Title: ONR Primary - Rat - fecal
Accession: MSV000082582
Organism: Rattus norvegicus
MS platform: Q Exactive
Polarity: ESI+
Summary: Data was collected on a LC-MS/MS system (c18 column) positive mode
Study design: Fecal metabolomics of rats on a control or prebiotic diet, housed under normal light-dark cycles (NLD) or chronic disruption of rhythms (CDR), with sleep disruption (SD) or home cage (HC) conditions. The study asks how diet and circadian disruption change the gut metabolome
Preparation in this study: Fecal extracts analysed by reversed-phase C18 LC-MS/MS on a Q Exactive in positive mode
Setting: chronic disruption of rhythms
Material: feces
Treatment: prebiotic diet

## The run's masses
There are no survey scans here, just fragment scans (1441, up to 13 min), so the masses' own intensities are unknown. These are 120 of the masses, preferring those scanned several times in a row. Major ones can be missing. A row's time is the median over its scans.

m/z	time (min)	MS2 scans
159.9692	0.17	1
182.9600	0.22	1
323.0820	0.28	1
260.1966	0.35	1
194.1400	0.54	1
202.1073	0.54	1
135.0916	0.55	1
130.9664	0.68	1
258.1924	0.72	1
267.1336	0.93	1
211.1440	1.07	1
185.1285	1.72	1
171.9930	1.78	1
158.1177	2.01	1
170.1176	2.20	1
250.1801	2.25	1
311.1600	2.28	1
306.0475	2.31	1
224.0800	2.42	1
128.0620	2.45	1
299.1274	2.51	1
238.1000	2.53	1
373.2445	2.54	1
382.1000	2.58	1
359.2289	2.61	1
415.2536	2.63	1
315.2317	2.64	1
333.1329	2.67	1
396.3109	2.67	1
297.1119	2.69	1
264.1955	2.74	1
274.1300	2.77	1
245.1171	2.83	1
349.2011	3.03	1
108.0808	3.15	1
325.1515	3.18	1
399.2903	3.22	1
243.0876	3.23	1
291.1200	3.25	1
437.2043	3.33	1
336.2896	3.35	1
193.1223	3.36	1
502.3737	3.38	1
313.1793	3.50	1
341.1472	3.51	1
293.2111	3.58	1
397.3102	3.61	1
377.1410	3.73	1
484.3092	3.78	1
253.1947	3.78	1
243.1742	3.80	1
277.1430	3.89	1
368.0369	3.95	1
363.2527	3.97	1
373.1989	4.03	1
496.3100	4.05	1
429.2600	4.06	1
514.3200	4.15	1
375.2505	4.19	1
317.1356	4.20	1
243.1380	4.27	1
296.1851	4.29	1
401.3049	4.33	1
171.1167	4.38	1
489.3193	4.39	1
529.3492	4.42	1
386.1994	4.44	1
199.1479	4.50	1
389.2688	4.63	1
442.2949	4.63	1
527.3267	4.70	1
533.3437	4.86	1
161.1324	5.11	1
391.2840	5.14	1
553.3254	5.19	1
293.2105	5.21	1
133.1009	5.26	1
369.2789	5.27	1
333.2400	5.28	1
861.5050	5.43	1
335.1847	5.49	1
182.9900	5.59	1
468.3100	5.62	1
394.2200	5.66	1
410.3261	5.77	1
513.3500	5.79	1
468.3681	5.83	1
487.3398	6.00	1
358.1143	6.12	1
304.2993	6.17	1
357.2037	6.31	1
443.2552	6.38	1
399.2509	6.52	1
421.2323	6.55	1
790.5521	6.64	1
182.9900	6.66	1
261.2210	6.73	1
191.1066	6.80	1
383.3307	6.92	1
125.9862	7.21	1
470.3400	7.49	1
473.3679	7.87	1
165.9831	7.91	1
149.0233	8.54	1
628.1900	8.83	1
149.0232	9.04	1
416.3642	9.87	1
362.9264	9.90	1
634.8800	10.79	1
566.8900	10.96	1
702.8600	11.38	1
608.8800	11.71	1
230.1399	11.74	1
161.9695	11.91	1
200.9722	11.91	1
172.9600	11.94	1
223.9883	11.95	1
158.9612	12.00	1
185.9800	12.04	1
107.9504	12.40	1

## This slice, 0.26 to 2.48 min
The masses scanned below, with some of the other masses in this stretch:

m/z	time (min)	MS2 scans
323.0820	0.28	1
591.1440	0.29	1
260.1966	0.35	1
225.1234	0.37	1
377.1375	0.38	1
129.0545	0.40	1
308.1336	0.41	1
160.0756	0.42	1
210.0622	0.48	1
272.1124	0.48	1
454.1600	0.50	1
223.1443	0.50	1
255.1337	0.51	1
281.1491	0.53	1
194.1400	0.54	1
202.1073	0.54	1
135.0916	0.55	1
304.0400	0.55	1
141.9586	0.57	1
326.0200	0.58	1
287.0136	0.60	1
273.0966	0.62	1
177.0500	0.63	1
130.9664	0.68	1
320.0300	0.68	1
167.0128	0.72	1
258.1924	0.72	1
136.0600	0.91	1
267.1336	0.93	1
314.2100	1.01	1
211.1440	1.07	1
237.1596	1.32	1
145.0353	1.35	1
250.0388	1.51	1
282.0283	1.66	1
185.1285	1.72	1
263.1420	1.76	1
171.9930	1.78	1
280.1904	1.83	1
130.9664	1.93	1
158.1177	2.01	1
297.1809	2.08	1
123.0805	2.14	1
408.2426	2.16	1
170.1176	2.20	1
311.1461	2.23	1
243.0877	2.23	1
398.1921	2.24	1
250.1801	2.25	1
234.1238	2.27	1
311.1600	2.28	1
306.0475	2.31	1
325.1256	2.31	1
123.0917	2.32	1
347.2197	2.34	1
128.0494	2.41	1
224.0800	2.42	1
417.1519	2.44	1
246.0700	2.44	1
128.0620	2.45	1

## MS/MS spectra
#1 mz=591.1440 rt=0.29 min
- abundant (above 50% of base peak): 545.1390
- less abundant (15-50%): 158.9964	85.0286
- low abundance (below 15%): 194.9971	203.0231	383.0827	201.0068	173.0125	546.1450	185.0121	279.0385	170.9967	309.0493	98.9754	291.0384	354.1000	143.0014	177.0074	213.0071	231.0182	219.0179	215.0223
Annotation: Losses from the precursor: CH2O2 to 545.1390. Small ions: 85.0286 C4H5O2+.

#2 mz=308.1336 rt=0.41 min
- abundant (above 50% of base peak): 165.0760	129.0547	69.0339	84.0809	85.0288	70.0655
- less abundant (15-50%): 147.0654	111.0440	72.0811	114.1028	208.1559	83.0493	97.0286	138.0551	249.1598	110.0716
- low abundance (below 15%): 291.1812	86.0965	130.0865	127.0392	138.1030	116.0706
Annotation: Best ion formula, uncertain: C12H22NO8+.
Peak formulas, by exact mass: 69.0339 C4H5O+; 83.0493 C5H7O+; 85.0288 C4H5O2+; 97.0286 C5H5O2+; 111.0440 C6H7O2+; 127.0392 C6H7O3+; 129.0547 C6H9O3+; 147.0654 C6H11O4+; 165.0760 C6H13O5+

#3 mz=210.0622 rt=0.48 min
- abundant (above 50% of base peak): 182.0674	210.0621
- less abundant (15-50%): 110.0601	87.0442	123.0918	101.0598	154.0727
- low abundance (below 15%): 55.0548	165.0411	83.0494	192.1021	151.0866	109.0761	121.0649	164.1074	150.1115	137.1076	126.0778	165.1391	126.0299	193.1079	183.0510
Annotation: Likely formula C7H7N5O3 ([M+H]+, ion C7H8N5O3+).
Candidates for C7H7N5O3 [M+H]+, with the chance of each: 2-amino-8-methyl-3,5-dihydropteridine-4,6,7-trione, Cn1c(=O)c(=O)[nH]c2c(=O)[nH]c(N)nc21 (0.19); 2-amino-3-methyl-5,8-dihydropteridine-4,6,7-trione, Cn1c(N)nc2[nH]c(=O)c(=O)[nH]c2c1=O (0.08); Taylorflavin A, Cn1nc2[nH]c(=O)n(C)c(=O)c2nc1=O (0.03); something else (0.70)
Peak formulas, by exact mass: 55.0548 C4H7+; 87.0442 C4H7O2+; 126.0299 C4H4N3O2+ (loss of C3H4N2O); 154.0727 C5H8N5O+ (loss of C2O2); 165.0411 C6H5N4O2+ (loss of CH3NO); 182.0674 C6H8N5O2+ (loss of CO); 210.0621 C7H8N5O3+ (precursor)

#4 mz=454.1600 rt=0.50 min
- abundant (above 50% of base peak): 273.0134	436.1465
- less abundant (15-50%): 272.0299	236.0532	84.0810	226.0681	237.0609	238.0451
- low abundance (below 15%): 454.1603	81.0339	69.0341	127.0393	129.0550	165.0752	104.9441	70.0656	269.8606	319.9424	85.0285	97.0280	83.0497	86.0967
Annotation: Small ions: 129.0550 C6H9O3+, 127.0393 C6H7O3+, 86.0967 C5H12N+, 85.0285 C4H5O2+, 84.0810 C5H10N+, 83.0497 C5H7O+, 81.0339 C5H5O+, 70.0656 C4H8N+, 69.0341 C4H5O+.

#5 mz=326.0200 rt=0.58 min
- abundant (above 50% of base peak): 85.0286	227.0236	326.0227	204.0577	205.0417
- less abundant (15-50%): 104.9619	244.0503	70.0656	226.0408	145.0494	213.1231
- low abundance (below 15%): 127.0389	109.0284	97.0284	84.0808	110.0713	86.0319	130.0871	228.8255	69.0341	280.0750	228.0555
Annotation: Small ions: 110.0713 C5H8N3+, 109.0284 C6H5O2+, 97.0284 C5H5O2+, 85.0286 C4H5O2+, 84.0808 C5H10N+, 70.0656 C4H8N+, 69.0341 C4H5O+.

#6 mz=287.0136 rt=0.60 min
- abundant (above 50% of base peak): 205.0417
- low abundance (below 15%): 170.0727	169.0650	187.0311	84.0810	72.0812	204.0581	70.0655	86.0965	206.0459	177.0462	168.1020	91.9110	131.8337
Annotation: Tentative formulas, best first: C12H12ClO4S+ 0.12. Small ions: 84.0810 C5H10N+.

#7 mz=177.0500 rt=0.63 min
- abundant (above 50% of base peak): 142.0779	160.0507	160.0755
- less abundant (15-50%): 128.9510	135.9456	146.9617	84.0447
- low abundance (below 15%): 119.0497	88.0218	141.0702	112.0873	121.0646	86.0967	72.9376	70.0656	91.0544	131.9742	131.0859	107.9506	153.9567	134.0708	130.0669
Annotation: Small ions: 91.0544 C7H7+.

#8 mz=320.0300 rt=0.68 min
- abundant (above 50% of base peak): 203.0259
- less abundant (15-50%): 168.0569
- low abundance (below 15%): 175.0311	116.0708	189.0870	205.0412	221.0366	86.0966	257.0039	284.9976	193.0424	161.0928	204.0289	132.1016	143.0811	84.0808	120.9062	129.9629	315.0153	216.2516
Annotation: Small ions: 116.0708 C5H10NO2+, 86.0966 C5H12N+.

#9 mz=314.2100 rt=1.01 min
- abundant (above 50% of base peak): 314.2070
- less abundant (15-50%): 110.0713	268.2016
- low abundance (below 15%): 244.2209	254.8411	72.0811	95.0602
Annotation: Small ions: 110.0713 C5H8N3+, 95.0602 C5H7N2+, 72.0811 C4H10N+.

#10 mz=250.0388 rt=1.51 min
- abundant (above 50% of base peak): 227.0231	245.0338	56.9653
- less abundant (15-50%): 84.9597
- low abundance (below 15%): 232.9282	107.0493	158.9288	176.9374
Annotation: Reads as calcium adduct ion (CaC7H15N2O3Cl+).

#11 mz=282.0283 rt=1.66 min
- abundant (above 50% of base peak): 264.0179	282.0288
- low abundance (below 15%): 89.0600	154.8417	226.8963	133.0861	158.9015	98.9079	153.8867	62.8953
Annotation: Tentative formulas, best first: C8H14NO6P2+ 0.14; C8H12NO8S+ 0.09. Losses from the precursor: H2O to 264.0179. Small ions: 89.0600 C4H9O2+.

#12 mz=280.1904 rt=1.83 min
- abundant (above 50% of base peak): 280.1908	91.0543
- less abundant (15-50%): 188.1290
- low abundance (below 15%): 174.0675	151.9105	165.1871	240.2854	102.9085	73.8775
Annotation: Likely formula C16H25NO3 ([M+H]+, ion C16H26NO3+). Class: Benzene and substituted derivatives.
Peak formulas, by exact mass: 91.0543 C7H7+; 188.1290 C9H18NO3+ (loss of C7H8); 280.1908 C16H26NO3+ (precursor)

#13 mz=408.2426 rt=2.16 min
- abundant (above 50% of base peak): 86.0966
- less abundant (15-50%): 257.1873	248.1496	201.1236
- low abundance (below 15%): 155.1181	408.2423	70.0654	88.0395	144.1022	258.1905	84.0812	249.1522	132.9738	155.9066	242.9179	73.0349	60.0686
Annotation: Small ions: 155.1181 C8H15N2O+, 144.1022 C7H14NO2+, 88.0395 C3H6NO2+, 86.0966 C5H12N+, 84.0812 C5H10N+, 70.0654 C4H8N+.

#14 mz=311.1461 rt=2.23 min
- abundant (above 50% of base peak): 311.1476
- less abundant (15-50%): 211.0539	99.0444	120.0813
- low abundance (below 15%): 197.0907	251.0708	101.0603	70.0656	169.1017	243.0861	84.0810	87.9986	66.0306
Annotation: Small ions: 169.1017 C13H13+, 101.0603 C5H9O2+, 99.0444 C5H7O2+, 84.0810 C5H10N+, 70.0656 C4H8N+.

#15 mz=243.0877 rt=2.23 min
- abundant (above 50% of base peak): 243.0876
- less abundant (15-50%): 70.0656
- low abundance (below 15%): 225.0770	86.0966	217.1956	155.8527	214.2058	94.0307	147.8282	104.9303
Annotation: Tentative formulas, best first: C12H11N4O2+ 0.31. Losses from the precursor: H2O to 225.0770. Small ions: 86.0966 C5H12N+.

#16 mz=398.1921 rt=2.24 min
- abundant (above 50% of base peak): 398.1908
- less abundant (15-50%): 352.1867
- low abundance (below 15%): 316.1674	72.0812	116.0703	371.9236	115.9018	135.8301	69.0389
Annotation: Tentative formulas, best first: C18H28N3O7+ 0.75. If right, neutral C18H27N3O7, [M+H]+. Assuming C18H28N3O7+: assigned ions: 352.1867 C17H26N3O5+, 316.1674 C17H22N3O3+, 116.0703 C5H10NO2+, 72.0812 C4H10N+. Losses from the precursor: CH2O2 to 352.1867.

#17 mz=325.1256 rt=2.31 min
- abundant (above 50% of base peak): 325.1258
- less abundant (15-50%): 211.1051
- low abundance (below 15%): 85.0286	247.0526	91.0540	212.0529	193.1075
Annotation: Best ion formula, uncertain: C14H22NaO7+. This ion alone may not settle the call.

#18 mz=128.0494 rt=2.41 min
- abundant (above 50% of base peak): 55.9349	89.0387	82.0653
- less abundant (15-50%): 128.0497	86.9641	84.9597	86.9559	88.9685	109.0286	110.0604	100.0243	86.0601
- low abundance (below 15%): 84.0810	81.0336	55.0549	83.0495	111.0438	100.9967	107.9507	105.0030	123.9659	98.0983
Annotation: Best ion formula, uncertain: C9H6N+. This ion alone may not settle the call.

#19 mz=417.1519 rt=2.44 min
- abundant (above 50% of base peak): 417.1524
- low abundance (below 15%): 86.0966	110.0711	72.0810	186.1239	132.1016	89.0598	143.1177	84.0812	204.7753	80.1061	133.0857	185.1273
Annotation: Tentative formulas, best first: C18H21N6O6+ 0.36. Small ions: 110.0711 C5H8N3+, 89.0598 C4H9O2+, 86.0966 C5H12N+, 84.0812 C5H10N+, 72.0810 C4H10N+.

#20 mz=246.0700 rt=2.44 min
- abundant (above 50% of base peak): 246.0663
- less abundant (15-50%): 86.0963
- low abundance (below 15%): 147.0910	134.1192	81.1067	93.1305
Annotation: Tentative formulas, best first: C12H12N3OS+ 0.16.

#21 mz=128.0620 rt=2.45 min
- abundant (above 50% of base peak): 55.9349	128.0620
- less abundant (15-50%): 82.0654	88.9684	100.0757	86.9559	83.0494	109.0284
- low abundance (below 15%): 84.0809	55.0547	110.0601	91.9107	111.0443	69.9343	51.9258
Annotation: No confident match or formula.

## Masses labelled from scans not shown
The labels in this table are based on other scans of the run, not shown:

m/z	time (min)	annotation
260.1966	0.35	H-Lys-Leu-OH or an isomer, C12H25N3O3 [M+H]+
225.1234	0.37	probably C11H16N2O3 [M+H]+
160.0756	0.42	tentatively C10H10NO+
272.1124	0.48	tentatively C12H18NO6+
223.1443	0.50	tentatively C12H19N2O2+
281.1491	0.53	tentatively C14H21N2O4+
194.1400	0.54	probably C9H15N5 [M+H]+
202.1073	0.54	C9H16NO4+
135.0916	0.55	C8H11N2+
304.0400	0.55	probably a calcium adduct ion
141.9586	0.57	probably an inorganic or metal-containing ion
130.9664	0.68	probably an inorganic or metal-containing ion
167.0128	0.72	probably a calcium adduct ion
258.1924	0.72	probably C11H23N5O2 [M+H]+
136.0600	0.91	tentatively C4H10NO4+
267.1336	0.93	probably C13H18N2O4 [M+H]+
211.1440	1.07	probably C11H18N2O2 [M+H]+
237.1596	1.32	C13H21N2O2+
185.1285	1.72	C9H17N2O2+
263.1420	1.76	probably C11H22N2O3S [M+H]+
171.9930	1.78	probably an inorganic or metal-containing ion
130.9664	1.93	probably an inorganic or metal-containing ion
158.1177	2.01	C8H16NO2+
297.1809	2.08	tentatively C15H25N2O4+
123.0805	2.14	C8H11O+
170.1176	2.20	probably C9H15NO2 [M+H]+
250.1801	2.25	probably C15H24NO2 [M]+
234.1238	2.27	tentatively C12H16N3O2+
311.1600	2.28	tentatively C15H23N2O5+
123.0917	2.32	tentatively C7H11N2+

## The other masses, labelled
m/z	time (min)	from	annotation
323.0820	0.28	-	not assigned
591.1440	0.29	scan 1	not assigned
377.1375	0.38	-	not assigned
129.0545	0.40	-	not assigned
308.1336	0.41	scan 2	tentatively C12H22NO8+
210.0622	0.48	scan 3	probably C7H7N5O3 [M+H]+
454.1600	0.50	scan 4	not assigned
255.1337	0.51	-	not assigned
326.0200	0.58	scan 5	not assigned
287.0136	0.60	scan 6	not assigned
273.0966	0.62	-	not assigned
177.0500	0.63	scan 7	not assigned
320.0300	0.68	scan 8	not assigned
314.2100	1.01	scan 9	not assigned
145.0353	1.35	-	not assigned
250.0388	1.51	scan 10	probably a calcium adduct ion
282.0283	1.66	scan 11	not assigned
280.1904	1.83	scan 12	probably C16H25NO3 [M+H]+
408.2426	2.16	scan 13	not assigned
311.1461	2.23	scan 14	not assigned
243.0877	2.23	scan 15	not assigned
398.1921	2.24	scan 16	not assigned
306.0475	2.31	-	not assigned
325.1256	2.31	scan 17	tentatively C14H22NaO7+
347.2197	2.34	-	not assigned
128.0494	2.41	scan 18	tentatively C9H6N+
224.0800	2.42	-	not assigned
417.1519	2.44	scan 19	not assigned
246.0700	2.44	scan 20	not assigned
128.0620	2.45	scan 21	not assigned